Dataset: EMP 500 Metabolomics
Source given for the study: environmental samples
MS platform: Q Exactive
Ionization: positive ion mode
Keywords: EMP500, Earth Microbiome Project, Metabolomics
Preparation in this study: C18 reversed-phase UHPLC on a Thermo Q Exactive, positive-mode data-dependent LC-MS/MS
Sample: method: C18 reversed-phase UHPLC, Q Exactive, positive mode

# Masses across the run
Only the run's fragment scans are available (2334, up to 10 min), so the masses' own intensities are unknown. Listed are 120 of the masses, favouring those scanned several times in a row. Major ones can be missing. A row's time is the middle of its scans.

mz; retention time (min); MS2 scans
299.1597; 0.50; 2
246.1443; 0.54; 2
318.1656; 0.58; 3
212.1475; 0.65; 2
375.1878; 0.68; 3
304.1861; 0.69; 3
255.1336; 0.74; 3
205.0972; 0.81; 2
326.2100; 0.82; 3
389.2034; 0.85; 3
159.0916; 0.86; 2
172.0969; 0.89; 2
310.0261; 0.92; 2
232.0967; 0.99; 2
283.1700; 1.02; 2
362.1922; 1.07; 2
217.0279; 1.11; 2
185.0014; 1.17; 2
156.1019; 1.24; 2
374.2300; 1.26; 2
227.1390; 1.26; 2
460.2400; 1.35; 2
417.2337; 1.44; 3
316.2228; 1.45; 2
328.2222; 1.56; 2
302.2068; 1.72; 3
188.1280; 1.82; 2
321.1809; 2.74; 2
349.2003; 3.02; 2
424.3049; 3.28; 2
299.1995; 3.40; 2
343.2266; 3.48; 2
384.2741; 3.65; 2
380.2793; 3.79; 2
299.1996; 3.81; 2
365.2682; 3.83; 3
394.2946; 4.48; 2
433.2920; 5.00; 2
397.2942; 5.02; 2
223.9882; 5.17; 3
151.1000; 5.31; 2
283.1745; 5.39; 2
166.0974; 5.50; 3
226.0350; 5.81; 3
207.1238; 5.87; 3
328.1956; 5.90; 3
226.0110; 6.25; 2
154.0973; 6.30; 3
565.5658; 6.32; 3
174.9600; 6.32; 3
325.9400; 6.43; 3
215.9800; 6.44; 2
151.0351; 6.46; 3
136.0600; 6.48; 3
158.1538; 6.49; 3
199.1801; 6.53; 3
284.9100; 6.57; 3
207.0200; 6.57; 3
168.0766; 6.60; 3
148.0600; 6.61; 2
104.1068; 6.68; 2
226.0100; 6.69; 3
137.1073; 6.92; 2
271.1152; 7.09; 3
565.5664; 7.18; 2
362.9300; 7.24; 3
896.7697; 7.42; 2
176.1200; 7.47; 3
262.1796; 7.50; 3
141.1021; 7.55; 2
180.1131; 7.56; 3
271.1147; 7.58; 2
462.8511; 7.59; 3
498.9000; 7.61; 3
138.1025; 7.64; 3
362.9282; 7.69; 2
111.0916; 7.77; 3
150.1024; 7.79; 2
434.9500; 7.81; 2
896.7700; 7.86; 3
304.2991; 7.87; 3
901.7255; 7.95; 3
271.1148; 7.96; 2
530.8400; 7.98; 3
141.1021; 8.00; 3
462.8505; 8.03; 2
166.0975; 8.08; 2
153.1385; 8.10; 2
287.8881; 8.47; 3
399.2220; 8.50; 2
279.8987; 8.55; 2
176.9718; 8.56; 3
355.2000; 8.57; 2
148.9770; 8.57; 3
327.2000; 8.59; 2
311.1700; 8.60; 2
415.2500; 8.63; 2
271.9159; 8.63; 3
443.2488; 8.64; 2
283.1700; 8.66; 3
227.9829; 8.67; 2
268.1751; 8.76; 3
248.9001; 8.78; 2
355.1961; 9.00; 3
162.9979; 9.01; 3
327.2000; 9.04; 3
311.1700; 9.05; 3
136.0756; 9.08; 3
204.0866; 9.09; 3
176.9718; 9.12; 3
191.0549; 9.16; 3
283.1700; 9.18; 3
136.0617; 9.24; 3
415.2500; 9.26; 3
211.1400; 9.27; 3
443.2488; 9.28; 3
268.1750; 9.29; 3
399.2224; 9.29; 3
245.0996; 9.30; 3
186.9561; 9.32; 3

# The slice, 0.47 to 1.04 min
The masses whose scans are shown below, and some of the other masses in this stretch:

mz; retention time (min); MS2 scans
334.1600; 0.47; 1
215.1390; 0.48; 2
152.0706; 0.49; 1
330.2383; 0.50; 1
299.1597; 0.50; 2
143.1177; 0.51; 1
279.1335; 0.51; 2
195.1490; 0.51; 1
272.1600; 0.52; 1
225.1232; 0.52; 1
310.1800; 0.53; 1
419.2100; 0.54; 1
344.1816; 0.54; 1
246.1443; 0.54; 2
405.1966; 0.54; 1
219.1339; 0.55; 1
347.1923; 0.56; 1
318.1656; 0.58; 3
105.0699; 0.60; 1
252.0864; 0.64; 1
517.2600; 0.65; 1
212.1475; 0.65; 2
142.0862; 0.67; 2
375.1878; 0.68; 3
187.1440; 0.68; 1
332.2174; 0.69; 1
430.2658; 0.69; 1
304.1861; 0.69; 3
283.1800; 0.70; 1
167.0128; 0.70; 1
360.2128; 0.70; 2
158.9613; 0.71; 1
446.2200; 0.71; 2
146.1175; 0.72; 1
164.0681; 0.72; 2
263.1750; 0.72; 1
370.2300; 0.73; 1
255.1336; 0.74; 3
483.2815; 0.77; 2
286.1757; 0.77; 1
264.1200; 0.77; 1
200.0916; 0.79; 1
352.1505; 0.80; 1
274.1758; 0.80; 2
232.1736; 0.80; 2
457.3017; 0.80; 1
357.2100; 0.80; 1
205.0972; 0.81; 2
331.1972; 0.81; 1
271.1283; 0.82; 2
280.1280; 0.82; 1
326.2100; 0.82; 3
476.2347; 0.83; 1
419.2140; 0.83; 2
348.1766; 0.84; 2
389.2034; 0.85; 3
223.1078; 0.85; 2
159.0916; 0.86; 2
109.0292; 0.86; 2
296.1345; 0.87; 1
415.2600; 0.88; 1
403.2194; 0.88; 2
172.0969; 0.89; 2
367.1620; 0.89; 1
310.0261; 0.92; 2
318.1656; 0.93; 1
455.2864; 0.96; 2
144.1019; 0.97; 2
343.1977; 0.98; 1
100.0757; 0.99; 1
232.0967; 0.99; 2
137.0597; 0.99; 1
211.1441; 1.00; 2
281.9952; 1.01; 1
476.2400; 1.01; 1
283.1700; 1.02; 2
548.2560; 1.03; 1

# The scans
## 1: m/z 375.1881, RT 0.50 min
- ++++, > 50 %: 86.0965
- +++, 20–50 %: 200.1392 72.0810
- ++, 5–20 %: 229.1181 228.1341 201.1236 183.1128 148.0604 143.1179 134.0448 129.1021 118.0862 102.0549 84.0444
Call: [M+H]+ of C15H26N4O7; a weak lead is Leu-Asp-Gln, CC(C)CC(N)C(=O)NC(CC(=O)O)C(=O)NC(CCC(N)=O)C(=O)O or something close to it.
Peaks: 72.0810 C4H10N+; 84.0444 C4H6NO+; 86.0965 C5H12N+; 102.0549 C4H8NO2+; 118.0862 C5H12NO2+; 129.1021 C6H13N2O+; 134.0448 C4H8NO4+; 143.1179 C7H15N2O+; 148.0604 C5H10NO4+; 183.1128 C9H15N2O2+ (C6H12N2O5 lost); 200.1392 C9H18N3O2+ (C6H9NO5 lost); 201.1236 C9H17N2O3+ (C6H10N2O4 lost); 228.1341 C10H18N3O3+ (C5H9NO4 lost); 229.1181 C10H17N2O4+ (C5H10N2O3 lost)

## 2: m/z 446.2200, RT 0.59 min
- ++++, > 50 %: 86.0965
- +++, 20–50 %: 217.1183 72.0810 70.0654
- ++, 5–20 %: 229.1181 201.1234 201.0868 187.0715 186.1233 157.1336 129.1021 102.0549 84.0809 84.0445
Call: By mass alone: 157.1336 C8H17N2O+, 102.0549 C4H8NO2+, 86.0965 C5H12N+, 84.0809 C5H10N+, 84.0445 C4H6NO+, 72.0810 C4H10N+, 70.0654 C4H8N+. Often a marker: 86.0965 (leucine or isoleucine immonium), 70.0654 (proline immonium); isomers are possible. Formula: undetermined. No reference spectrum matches.

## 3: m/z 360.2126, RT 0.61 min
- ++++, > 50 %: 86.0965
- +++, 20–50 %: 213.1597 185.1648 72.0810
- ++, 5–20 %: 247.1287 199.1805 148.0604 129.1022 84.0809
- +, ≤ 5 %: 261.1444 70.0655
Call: Ion C16H30N3O6+, likely [M+H]+ of C16H29N3O6; structure open. Class: Polypeptides.
Ranked candidates for C16H29N3O6 [M+H]+: Val-Ile-Glu, CCC(C)C(NC(=O)C(N)C(C)C)C(=O)NC(CCC(=O)O)C(=O)O 0.06; Leu-Val-Glu, CC(C)CC(N)C(=O)NC(C(=O)NC(CCC(=O)O)C(=O)O)C(C)C 0.04; Ile-Val-Glu, CCC(C)C(N)C(=O)NC(C(=O)NC(CCC(=O)O)C(=O)O)C(C)C 0.04; something else 0.86
Peaks: 70.0655 C4H8N+; 72.0810 C4H10N+; 84.0809 C5H10N+; 86.0965 C5H12N+; 129.1022 C6H13N2O+; 148.0604 C5H10NO4+; 185.1648 C10H21N2O+ (C6H9NO5 lost); 199.1805 C11H23N2O+ (C5H7NO5 lost); 213.1597 C11H21N2O2+ (C5H9NO4 lost); 247.1287 C10H19N2O5+ (C6H11NO lost); 261.1444 C11H21N2O5+ (C5H9NO lost)

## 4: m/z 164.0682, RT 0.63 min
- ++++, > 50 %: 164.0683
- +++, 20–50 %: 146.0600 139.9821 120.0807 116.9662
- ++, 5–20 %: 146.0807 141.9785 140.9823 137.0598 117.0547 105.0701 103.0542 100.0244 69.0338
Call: The ion is C7H11NNaO2+. Another ion of the same compound would help confirm this.

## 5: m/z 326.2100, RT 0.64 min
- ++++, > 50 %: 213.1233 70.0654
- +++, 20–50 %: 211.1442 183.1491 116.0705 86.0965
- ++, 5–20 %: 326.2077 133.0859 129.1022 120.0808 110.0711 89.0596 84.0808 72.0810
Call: Ion C16H28N3O4+, likely [M+H]+ of C16H27N3O4; structure open.
Ranked candidates for C16H27N3O4 [M+H]+: Ile-Pro-Pro, CCC(C)C(N)C(=O)N1CCCC1C(=O)N1CCCC1C(=O)O 0.18; Leu-Pro-Pro, CC(C)CC(N)C(=O)N1CCCC1C(=O)N1CCCC1C(=O)O 0.11; something else 0.71
Peaks: 70.0654 C4H8N+; 72.0810 C4H10N+; 84.0808 C5H10N+; 86.0965 C5H12N+; 110.0711 C5H8N3+; 116.0705 C5H10NO2+; 120.0808 C8H10N+; 129.1022 C6H13N2O+ (C10H15NO3 lost); 183.1491 C10H19N2O+ (C6H9NO3 lost); 211.1442 C11H19N2O2+ (C5H9NO2 lost); 213.1233 C10H17N2O3+ (C6H11NO lost); 326.2077 C16H28N3O4+ precursor

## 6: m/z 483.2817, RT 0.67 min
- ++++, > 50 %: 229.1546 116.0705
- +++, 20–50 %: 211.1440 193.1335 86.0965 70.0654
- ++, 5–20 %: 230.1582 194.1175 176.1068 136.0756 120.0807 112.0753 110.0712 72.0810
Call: By mass alone: 120.0807 C8H10N+, 116.0705 C5H10NO2+, 110.0712 C5H8N3+, 86.0965 C5H12N+, 72.0810 C4H10N+, 70.0654 C4H8N+. Often a marker: 86.0965 (leucine or isoleucine immonium), 70.0654 (proline immonium); isomers are possible. Formula: undetermined. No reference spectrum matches.

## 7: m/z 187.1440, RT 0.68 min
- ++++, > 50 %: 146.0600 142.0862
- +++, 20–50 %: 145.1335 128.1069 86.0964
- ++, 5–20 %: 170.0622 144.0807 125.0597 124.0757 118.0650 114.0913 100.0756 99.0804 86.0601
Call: The ion is C9H19N2O2+.
Peaks: 86.0601 C4H8NO+ (C5H11NO lost); 86.0964 C5H12N+ (C4H7NO2 lost); 99.0804 C6H11O+ (C3H8N2O lost); 100.0756 C5H10NO+ (C4H9NO lost); 114.0913 C6H12NO+ (C3H7NO lost); 124.0757 C7H10NO+; 128.1069 C7H14NO+ (C2H5NO lost); 142.0862 C7H12NO2+ (C2H7N lost); 145.1335 C7H17N2O+ (C2H2O lost)

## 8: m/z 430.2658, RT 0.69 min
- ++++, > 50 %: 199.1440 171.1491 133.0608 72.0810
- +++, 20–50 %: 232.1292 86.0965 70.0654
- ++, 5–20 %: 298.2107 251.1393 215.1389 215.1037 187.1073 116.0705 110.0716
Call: Ion C19H36N5O6+, likely [M+H]+ of C19H35N5O6; structure open.
Peaks: 70.0654 C4H8N+; 72.0810 C4H10N+; 86.0965 C5H12N+; 110.0716 C5H8N3+; 116.0705 C5H10NO2+; 133.0608 C4H9N2O3+; 171.1491 C9H19N2O+; 187.1073 C8H15N2O3+; 199.1440 C10H19N2O2+; 215.1037 C9H15N2O4+; 215.1389 C10H19N2O3+; 232.1292 C9H18N3O4+ (C10H18N2O2 lost); 251.1393 C13H19N2O3+ (C6H17N3O3 lost)

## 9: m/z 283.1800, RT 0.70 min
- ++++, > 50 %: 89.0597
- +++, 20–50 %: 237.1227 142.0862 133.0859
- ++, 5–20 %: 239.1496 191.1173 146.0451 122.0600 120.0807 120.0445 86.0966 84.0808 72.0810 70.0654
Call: By mass alone: 133.0859 C6H13O3+, 120.0807 C8H10N+, 89.0597 C4H9O2+, 86.0966 C5H12N+, 84.0808 C5H10N+, 72.0810 C4H10N+, 70.0654 C4H8N+. Often a marker: 133.0859 (polyethylene glycol unit), 89.0597 (polyethylene glycol unit), 70.0654 (proline immonium); isomers are possible. Formula: undetermined. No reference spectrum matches.

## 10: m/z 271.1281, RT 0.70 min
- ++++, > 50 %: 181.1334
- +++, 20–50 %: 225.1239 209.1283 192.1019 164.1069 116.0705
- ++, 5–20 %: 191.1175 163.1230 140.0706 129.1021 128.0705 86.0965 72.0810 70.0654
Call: The ion is C12H19N2O5+.
Peaks: 70.0654 C4H8N+; 72.0810 C4H10N+ (C8H9NO5 lost); 86.0965 C5H12N+ (C7H7NO5 lost); 116.0705 C5H10NO2+ (C7H9NO3 lost); 128.0705 C6H10NO2+ (C6H9NO3 lost); 129.1021 C6H13N2O+ (C6H6O4 lost); 140.0706 C7H10NO2+ (C5H9NO3 lost); 163.1230 C10H15N2+ (C2H4O5 lost); 164.1069 C10H14NO+ (C2H5NO4 lost); 181.1334 C10H17N2O+ (C2H2O4 lost); 191.1175 C11H15N2O+ (CH4O4 lost); 192.1019 C11H14NO2+ (CH5NO3 lost); 209.1283 C11H17N2O2+ (CH2O3 lost); 225.1239 C11H17N2O3+ (CH2O2 lost)

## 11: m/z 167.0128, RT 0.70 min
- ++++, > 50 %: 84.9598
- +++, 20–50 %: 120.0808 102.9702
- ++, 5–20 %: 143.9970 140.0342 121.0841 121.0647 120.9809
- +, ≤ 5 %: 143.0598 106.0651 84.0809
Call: Probably not a sample metabolite as such: calcium adduct ion, CaC5H7N2O2+.

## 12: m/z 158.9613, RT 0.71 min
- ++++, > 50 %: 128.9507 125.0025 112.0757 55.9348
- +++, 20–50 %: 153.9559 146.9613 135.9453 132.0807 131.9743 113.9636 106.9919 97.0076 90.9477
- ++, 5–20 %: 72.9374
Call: Likely salt cluster ion.

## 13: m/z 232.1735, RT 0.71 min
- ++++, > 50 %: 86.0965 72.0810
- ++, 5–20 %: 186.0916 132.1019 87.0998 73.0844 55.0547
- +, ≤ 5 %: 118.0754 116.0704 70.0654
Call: [M+H]+ of C11H22N2O3; a weak lead is ValylIsoleucine, CCC(C)C(NC(=O)C(N)C(C)C)C(=O)O or something close to it. Class: Carboxylic acids and derivatives. The selected precursor is its M+1 isotope peak.

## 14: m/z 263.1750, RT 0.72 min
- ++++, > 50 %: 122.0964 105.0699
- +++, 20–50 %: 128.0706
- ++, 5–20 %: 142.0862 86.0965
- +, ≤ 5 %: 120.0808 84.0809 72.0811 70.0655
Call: Ion C15H23N2O2+, likely [M+H]+ of C15H22N2O2; structure open.
Peaks: 70.0655 C4H8N+ (C11H15NO2 lost); 72.0811 C4H10N+ (C11H13NO2 lost); 84.0809 C5H10N+ (C10H13NO2 lost); 86.0965 C5H12N+ (C10H11NO2 lost); 105.0699 C8H9+ (C7H14N2O2 lost); 120.0808 C8H10N+ (C7H13NO2 lost); 122.0964 C8H12N+ (C7H11NO2 lost); 128.0706 C6H10NO2+ (C9H13N lost); 142.0862 C7H12NO2+ (C8H11N lost)

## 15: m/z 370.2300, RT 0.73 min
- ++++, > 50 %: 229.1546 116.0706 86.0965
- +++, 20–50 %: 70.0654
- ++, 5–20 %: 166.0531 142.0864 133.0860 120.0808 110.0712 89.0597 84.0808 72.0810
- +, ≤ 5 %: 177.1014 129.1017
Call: By mass alone: 142.0864 C7H12NO2+, 133.0860 C6H13O3+, 120.0808 C8H10N+, 116.0706 C5H10NO2+, 110.0712 C5H8N3+, 89.0597 C4H9O2+, 86.0965 C5H12N+, 84.0808 C5H10N+, 72.0810 C4H10N+, 70.0654 C4H8N+. Often a marker: 86.0965 (leucine or isoleucine immonium), 70.0654 (proline immonium); isomers are possible. Formula: undetermined. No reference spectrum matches.

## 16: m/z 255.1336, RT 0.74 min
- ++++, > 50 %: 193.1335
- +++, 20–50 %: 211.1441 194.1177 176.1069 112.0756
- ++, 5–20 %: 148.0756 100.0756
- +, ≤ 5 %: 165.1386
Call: Ion C12H19N2O4+, likely [M+H]+ of C12H18N2O4; structure open.
Peaks: 100.0756 C5H10NO+ (C7H9NO3 lost); 112.0756 C6H10NO+ (C6H9NO3 lost); 148.0756 C9H10NO+ (C3H9NO3 lost); 165.1386 C10H17N2+ (C2H2O4 lost); 176.1069 C11H14NO+ (CH5NO3 lost); 193.1335 C11H17N2O+ (CH2O3 lost); 194.1177 C11H16NO2+ (CH3NO2 lost); 211.1441 C11H19N2O2+ (CO2 lost)

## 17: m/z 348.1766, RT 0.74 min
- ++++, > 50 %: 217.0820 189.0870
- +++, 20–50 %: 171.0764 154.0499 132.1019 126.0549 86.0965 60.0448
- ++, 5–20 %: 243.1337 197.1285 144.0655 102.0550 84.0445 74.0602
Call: Ion C14H26N3O7+, likely [M+H]+ of C14H25N3O7; structure open. Class: Carboxylic acids and derivatives.
Ranked candidates for C14H25N3O7 [M+H]+: Ser-Glu-Leu, CC(C)CC(NC(=O)C(CCC(=O)O)NC(=O)C(N)CO)C(=O)O 0.24; Ser-Glu-Ile, CCC(C)C(NC(=O)C(CCC(=O)O)NC(=O)C(N)CO)C(=O)O 0.07; something else 0.69
Peaks: 60.0448 C2H6NO+; 74.0602 C3H8NO+; 84.0445 C4H6NO+; 86.0965 C5H12N+; 102.0550 C4H8NO2+; 126.0549 C6H8NO2+; 132.1019 C6H14NO2+; 144.0655 C6H10NO3+; 154.0499 C7H8NO3+ (C7H18N2O4 lost); 171.0764 C7H11N2O3+ (C7H15NO4 lost); 189.0870 C7H13N2O4+ (C7H13NO3 lost); 197.1285 C10H17N2O2+ (C4H9NO5 lost); 217.0820 C8H13N2O5+ (C6H13NO2 lost); 243.1337 C11H19N2O4+ (C3H7NO3 lost)

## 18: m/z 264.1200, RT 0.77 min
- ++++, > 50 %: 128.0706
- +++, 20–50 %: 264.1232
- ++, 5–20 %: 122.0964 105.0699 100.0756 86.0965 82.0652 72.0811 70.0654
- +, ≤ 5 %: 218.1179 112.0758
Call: Ion C14H18NO4+, likely [M+H]+ of C14H17NO4; structure open.
Peaks: 70.0654 C4H8N+ (C10H10O4 lost); 72.0811 C4H10N+ (C10H8O4 lost); 82.0652 C5H8N+ (C9H10O4 lost); 86.0965 C5H12N+ (C9H6O4 lost); 100.0756 C5H10NO+ (C9H8O3 lost); 105.0699 C8H9+ (C6H9NO4 lost); 112.0758 C6H10NO+ (C8H8O3 lost); 122.0964 C8H12N+ (C6H6O4 lost); 128.0706 C6H10NO2+ (C8H8O2 lost); 218.1179 C13H16NO2+ (CH2O2 lost); 264.1232 C14H18NO4+ precursor

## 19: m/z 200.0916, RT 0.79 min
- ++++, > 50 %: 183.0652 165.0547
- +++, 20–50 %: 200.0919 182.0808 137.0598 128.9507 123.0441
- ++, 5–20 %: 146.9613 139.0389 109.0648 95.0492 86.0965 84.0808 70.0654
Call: The ion is C9H14NO4+.
Peaks: 95.0492 C6H7O+ (C3H7NO3 lost); 109.0648 C7H9O+ (C2H5NO3 lost); 123.0441 C7H7O2+ (C2H7NO2 lost); 137.0598 C8H9O2+ (CH5NO2 lost); 139.0389 C7H7O3+ (C2H7NO lost); 165.0547 C9H9O3+ (H2O + NH3 lost); 182.0808 C9H12NO3+ (H2O lost); 183.0652 C9H11O4+ (NH3 lost); 200.0919 C9H14NO4+ precursor

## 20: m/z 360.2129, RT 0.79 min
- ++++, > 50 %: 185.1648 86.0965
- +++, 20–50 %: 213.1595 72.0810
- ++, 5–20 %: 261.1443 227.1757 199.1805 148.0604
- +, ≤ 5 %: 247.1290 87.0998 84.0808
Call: [M+H]+ of C16H29N3O6; a weak lead is Leu-Val-Glu, CC(C)CC(N)C(=O)NC(C(=O)NC(CCC(=O)O)C(=O)O)C(C)C or something close to it. Class: Polypeptides.
Ranked candidates for C16H29N3O6 [M+H]+: Leu-Val-Glu, CC(C)CC(N)C(=O)NC(C(=O)NC(CCC(=O)O)C(=O)O)C(C)C 0.08; Val-Leu-Glu, CC(C)CC(NC(=O)C(N)C(C)C)C(=O)NC(CCC(=O)O)C(=O)O 0.06; something else 0.86
Peaks: 72.0810 C4H10N+; 84.0808 C5H10N+; 86.0965 C5H12N+; 148.0604 C5H10NO4+; 185.1648 C10H21N2O+ (C6H9NO5 lost); 199.1805 C11H23N2O+ (C5H7NO5 lost); 213.1595 C11H21N2O2+ (C5H9NO4 lost); 227.1757 C12H23N2O2+ (C4H7NO4 lost); 247.1290 C10H19N2O5+ (C6H11NO lost); 261.1443 C11H21N2O5+ (C5H9NO lost)

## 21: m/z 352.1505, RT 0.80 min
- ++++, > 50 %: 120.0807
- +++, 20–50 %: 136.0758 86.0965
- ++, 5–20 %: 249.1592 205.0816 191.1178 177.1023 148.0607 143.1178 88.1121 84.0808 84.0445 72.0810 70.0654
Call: Ion C16H22N3O6+, likely [M+H]+ of C16H21N3O6; structure open.
Ranked candidates for C16H21N3O6 [M+H]+: Gly-Phe-Glu, NCC(=O)NC(Cc1ccccc1)C(=O)NC(CCC(=O)O)C(=O)O 0.06; Phe-Gly-Glu, NC(Cc1ccccc1)C(=O)NCC(=O)NC(CCC(=O)O)C(=O)O 0.05; something else 0.89
Peaks: 70.0654 C4H8N+; 72.0810 C4H10N+; 84.0445 C4H6NO+; 84.0808 C5H10N+; 86.0965 C5H12N+; 88.1121 C5H14N+; 120.0807 C8H10N+; 136.0758 C8H10NO+; 143.1178 C7H15N2O+; 148.0607 C5H10NO4+; 177.1023 C10H13N2O+ (C6H9NO5 lost); 191.1178 C11H15N2O+ (C5H7NO5 lost); 205.0816 C7H13N2O5+ (C9H9NO lost); 249.1592 C14H21N2O2+ (C2HNO4 lost)

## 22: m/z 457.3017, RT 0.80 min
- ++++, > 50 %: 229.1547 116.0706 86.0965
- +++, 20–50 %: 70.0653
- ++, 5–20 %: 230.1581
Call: The ion is C22H41N4O6+. Class: Carboxylic acids and derivatives.
Peaks: 70.0653 C4H8N+; 86.0965 C5H12N+; 116.0706 C5H10NO2+; 229.1547 C11H21N2O3+

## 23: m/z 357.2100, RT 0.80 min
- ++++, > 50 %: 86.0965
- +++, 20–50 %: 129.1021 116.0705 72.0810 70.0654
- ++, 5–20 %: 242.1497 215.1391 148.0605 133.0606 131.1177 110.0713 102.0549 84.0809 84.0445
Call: Best ion formula, uncertain: C16H29N4O5+.
Peaks: 70.0654 C4H8N+; 72.0810 C4H10N+; 84.0445 C4H6NO+; 84.0809 C5H10N+; 86.0965 C5H12N+; 102.0549 C4H8NO2+; 110.0713 C5H8N3+; 116.0705 C5H10NO2+; 129.1021 C6H13N2O+; 131.1177 C6H15N2O+; 133.0606 C4H9N2O3+; 148.0605 C5H10NO4+; 215.1391 C10H19N2O3+ (C6H10N2O2 lost); 242.1497 C11H20N3O3+ (C5H9NO2 lost)

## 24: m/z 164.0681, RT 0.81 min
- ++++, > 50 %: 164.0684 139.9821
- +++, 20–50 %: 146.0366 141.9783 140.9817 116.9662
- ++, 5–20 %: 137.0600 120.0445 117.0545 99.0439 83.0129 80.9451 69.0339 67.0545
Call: The ion is C7H11NNaO2+. Another ion of the same compound would help confirm this. Much of the strong signal is not assigned to this ion.

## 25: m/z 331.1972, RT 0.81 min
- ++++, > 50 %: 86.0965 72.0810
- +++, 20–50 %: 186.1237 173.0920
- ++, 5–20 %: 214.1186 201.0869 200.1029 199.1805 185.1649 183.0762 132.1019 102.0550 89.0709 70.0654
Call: Ion C14H27N4O5+, likely [M+H]+ of C14H26N4O5; structure open.
Peaks: 70.0654 C4H8N+; 72.0810 C4H10N+; 86.0965 C5H12N+; 89.0709 C3H9N2O+; 102.0550 C4H8NO2+; 132.1019 C6H14NO2+ (C8H13N3O3 lost); 173.0920 C7H13N2O3+ (C7H14N2O2 lost); 183.0762 C8H11N2O3+ (C6H16N2O2 lost); 185.1649 C10H21N2O+ (C4H6N2O4 lost); 186.1237 C8H16N3O2+ (C6H11NO3 lost); 199.1805 C11H23N2O+ (C3H4N2O4 lost); 200.1029 C8H14N3O3+ (C6H13NO2 lost); 201.0869 C8H13N2O4+ (C6H14N2O lost); 214.1186 C9H16N3O3+ (C5H11NO2 lost)

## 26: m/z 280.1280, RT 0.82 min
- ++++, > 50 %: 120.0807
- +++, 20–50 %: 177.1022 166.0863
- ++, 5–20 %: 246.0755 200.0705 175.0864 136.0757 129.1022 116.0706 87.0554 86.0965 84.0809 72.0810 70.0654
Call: Ion C13H18N3O4+, likely [M+H]+ of C13H17N3O4; structure open. Class: Carboxylic acids and derivatives.
Ranked candidates for C13H17N3O4 [M+H]+: Gly-Gly-Phe, NCC(=O)NCC(=O)NC(Cc1ccccc1)C(=O)O 0.24; something else 0.76
Peaks: 70.0654 C4H8N+; 72.0810 C4H10N+; 84.0809 C5H10N+ (C8H8N2O4 lost); 86.0965 C5H12N+ (C8H6N2O4 lost); 87.0554 C3H7N2O+ (C10H11NO3 lost); 116.0706 C5H10NO2+ (C8H8N2O2 lost); 120.0807 C8H10N+ (C5H8N2O4 lost); 129.1022 C6H13N2O+ (C7H5NO3 lost); 136.0757 C8H10NO+ (C5H8N2O3 lost); 166.0863 C9H12NO2+ (C4H6N2O2 lost); 175.0864 C10H11N2O+ (C3H7NO3 lost); 177.1022 C10H13N2O+ (C3H5NO3 lost); 200.0705 C12H10NO2+

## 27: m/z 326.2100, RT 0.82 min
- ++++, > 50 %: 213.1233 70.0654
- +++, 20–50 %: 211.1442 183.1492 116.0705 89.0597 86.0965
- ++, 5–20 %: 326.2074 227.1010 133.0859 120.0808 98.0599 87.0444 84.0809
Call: Ion C16H28N3O4+, likely [M+H]+ of C16H27N3O4; structure open.
Ranked candidates for C16H27N3O4 [M+H]+: Ile-Pro-Pro, CCC(C)C(N)C(=O)N1CCCC1C(=O)N1CCCC1C(=O)O 0.18; Leu-Pro-Pro, CC(C)CC(N)C(=O)N1CCCC1C(=O)N1CCCC1C(=O)O 0.11; something else 0.71
Peaks: 70.0654 C4H8N+; 84.0809 C5H10N+; 86.0965 C5H12N+; 87.0444 C4H7O2+; 98.0599 C5H8NO+; 116.0705 C5H10NO2+; 120.0808 C8H10N+; 183.1492 C10H19N2O+ (C6H9NO3 lost); 211.1442 C11H19N2O2+ (C5H9NO2 lost); 213.1233 C10H17N2O3+ (C6H11NO lost); 326.2074 C16H28N3O4+ precursor

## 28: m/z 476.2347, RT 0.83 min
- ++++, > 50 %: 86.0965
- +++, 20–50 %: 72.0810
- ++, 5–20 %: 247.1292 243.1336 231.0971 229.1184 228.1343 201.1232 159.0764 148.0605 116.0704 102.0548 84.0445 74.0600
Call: By mass alone: 159.0764 C6H11N2O3+, 116.0704 C5H10NO2+, 102.0548 C4H8NO2+, 86.0965 C5H12N+, 84.0445 C4H6NO+, 74.0600 C3H8NO+, 72.0810 C4H10N+. Often a marker: 86.0965 (leucine or isoleucine immonium); isomers are possible. Formula candidates: C19H34N5O9+, score 0.11. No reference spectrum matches.

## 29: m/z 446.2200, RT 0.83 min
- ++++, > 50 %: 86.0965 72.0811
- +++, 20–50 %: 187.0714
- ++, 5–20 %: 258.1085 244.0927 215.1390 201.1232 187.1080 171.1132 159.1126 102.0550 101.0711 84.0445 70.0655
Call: By mass alone: 102.0550 C4H8NO2+, 101.0711 C4H9N2O+, 86.0965 C5H12N+, 84.0445 C4H6NO+, 72.0811 C4H10N+, 70.0655 C4H8N+. Often a marker: 86.0965 (leucine or isoleucine immonium), 70.0655 (proline immonium); isomers are possible. Formula: undetermined. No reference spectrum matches.

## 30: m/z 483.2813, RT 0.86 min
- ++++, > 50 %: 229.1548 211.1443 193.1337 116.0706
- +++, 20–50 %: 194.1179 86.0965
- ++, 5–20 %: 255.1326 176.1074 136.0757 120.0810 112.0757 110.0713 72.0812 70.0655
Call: By mass alone: 120.0810 C8H10N+, 116.0706 C5H10NO2+, 112.0757 C6H10NO+, 86.0965 C5H12N+, 72.0812 C4H10N+, 70.0655 C4H8N+. Often a marker: 86.0965 (leucine or isoleucine immonium), 70.0655 (proline immonium); isomers are possible. Formula candidates: C23H39N4O7+, score 0.13. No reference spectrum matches.

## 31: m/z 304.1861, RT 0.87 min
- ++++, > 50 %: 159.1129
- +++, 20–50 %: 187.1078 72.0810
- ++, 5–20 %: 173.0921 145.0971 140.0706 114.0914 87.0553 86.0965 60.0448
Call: [M+H]+ of C13H25N3O5; a weak lead is Ser-Val-Val, CC(C)C(NC(=O)C(NC(=O)C(N)CO)C(C)C)C(=O)O or something close to it.
Peaks: 60.0448 C2H6NO+; 72.0810 C4H10N+; 86.0965 C5H12N+; 87.0553 C3H7N2O+; 114.0914 C6H12NO+ (C7H14N2O4 lost); 140.0706 C7H10NO2+ (C6H16N2O3 lost); 145.0971 C6H13N2O2+ (C7H13NO3 lost); 159.1129 C7H15N2O2+ (C6H11NO3 lost); 173.0921 C7H13N2O3+ (C6H13NO2 lost); 187.1078 C8H15N2O3+ (C5H11NO2 lost)

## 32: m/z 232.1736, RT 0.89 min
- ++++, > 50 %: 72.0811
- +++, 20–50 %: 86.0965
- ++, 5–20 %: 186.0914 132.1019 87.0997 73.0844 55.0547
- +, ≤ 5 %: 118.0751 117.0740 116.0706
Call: [M+H]+ of C11H22N2O3; a weak lead is ValylIsoleucine, CCC(C)C(NC(=O)C(N)C(C)C)C(=O)O or something close to it. Class: Carboxylic acids and derivatives. The selected precursor is its M+1 isotope peak.

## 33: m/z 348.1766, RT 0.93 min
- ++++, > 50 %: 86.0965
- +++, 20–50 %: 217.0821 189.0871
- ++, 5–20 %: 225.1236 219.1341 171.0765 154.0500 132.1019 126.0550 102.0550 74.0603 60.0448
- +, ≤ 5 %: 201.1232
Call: Ion C14H26N3O7+, likely [M+H]+ of C14H25N3O7; structure open.
Peaks: 60.0448 C2H6NO+; 74.0603 C3H8NO+; 86.0965 C5H12N+; 102.0550 C4H8NO2+; 126.0550 C6H8NO2+; 132.1019 C6H14NO2+; 154.0500 C7H8NO3+ (C7H18N2O4 lost); 171.0765 C7H11N2O3+ (C7H15NO4 lost); 189.0871 C7H13N2O4+ (C7H13NO3 lost); 201.1232 C9H17N2O3+ (C5H9NO4 lost); 217.0821 C8H13N2O5+ (C6H13NO2 lost); 219.1341 C9H19N2O4+ (C5H7NO3 lost); 225.1236 C11H17N2O3+ (C3H9NO4 lost)

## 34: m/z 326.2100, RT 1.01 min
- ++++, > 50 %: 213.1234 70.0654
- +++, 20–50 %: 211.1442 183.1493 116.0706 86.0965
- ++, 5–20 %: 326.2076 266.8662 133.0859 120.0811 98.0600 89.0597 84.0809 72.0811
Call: Ion C16H28N3O4+, likely [M+H]+ of C16H27N3O4; structure open.
Ranked candidates for C16H27N3O4 [M+H]+: Ile-Pro-Pro, CCC(C)C(N)C(=O)N1CCCC1C(=O)N1CCCC1C(=O)O 0.18; Leu-Pro-Pro, CC(C)CC(N)C(=O)N1CCCC1C(=O)N1CCCC1C(=O)O 0.11; something else 0.71
Peaks: 70.0654 C4H8N+; 72.0811 C4H10N+; 84.0809 C5H10N+; 86.0965 C5H12N+; 98.0600 C5H8NO+; 116.0706 C5H10NO2+; 120.0811 C8H10N+; 183.1493 C10H19N2O+ (C6H9NO3 lost); 211.1442 C11H19N2O2+ (C5H9NO2 lost); 213.1234 C10H17N2O3+ (C6H11NO lost); 326.2076 C16H28N3O4+ precursor

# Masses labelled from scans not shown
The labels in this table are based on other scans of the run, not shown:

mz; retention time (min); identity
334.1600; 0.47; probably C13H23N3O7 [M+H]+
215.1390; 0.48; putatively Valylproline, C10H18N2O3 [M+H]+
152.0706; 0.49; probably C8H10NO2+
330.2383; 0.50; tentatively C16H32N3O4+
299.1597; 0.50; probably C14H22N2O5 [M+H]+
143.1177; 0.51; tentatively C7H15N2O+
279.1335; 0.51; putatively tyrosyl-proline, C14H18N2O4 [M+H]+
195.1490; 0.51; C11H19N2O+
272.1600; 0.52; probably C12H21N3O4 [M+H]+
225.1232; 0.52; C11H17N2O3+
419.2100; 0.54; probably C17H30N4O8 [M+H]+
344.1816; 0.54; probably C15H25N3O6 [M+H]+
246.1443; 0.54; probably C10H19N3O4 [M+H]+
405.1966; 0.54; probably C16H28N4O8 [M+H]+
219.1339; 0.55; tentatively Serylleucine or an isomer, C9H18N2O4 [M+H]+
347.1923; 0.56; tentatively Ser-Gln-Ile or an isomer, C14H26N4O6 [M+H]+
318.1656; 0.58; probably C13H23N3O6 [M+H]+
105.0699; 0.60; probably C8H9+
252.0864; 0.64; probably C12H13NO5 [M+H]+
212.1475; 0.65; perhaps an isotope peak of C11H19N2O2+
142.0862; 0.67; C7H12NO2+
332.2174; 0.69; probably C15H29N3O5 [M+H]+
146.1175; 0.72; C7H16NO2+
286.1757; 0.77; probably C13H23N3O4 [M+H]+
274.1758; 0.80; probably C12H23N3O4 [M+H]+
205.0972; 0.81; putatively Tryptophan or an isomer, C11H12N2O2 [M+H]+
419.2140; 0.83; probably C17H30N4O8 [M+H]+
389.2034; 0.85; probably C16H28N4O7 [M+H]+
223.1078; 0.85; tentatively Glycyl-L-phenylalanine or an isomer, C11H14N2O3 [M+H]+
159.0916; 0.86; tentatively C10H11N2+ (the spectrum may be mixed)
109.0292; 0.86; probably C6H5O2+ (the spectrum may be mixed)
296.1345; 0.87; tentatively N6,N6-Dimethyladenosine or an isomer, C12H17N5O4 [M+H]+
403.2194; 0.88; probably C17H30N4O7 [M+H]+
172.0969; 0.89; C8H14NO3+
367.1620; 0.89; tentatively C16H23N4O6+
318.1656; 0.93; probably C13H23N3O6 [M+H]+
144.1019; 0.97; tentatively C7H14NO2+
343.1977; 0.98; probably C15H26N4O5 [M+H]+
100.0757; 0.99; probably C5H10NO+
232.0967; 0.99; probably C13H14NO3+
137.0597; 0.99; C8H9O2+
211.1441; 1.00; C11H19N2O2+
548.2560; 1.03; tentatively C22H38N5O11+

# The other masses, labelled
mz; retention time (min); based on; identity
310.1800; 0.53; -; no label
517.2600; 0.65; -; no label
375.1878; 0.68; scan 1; tentatively Leu-Asp-Gln or an isomer, C15H26N4O7 [M+H]+
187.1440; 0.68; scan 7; C9H19N2O2+
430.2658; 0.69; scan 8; probably C19H35N5O6 [M+H]+
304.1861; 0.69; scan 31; tentatively Ser-Val-Val or an isomer, C13H25N3O5 [M+H]+
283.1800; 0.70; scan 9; no label
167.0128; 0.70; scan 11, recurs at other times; probably a calcium adduct ion (perhaps background, or a peak's tail)
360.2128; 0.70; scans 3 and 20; tentatively Leu-Val-Glu or an isomer, C16H29N3O6 [M+H]+
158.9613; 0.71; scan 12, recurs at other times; probably a salt cluster ion (perhaps background, or a peak's tail)
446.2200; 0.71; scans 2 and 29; no label
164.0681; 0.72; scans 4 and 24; probably C7H11NNaO2+
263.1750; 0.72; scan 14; probably C15H22N2O2 [M+H]+
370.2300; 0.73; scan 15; no label
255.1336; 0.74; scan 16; probably C12H18N2O4 [M+H]+
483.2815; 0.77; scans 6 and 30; no label
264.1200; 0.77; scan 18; probably C14H17NO4 [M+H]+
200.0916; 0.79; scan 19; C9H14NO4+
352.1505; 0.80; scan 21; probably C16H21N3O6 [M+H]+
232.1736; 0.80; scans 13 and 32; perhaps an isotope peak of C11H23N2O3+
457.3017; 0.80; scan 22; C22H41N4O6+
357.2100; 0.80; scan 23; tentatively C16H29N4O5+
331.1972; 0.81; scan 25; probably C14H26N4O5 [M+H]+
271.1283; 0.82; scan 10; C12H19N2O5+
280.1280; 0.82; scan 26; probably C13H17N3O4 [M+H]+
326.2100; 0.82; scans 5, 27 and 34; probably C16H27N3O4 [M+H]+
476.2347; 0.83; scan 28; no label
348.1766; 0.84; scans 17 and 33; probably C14H25N3O7 [M+H]+
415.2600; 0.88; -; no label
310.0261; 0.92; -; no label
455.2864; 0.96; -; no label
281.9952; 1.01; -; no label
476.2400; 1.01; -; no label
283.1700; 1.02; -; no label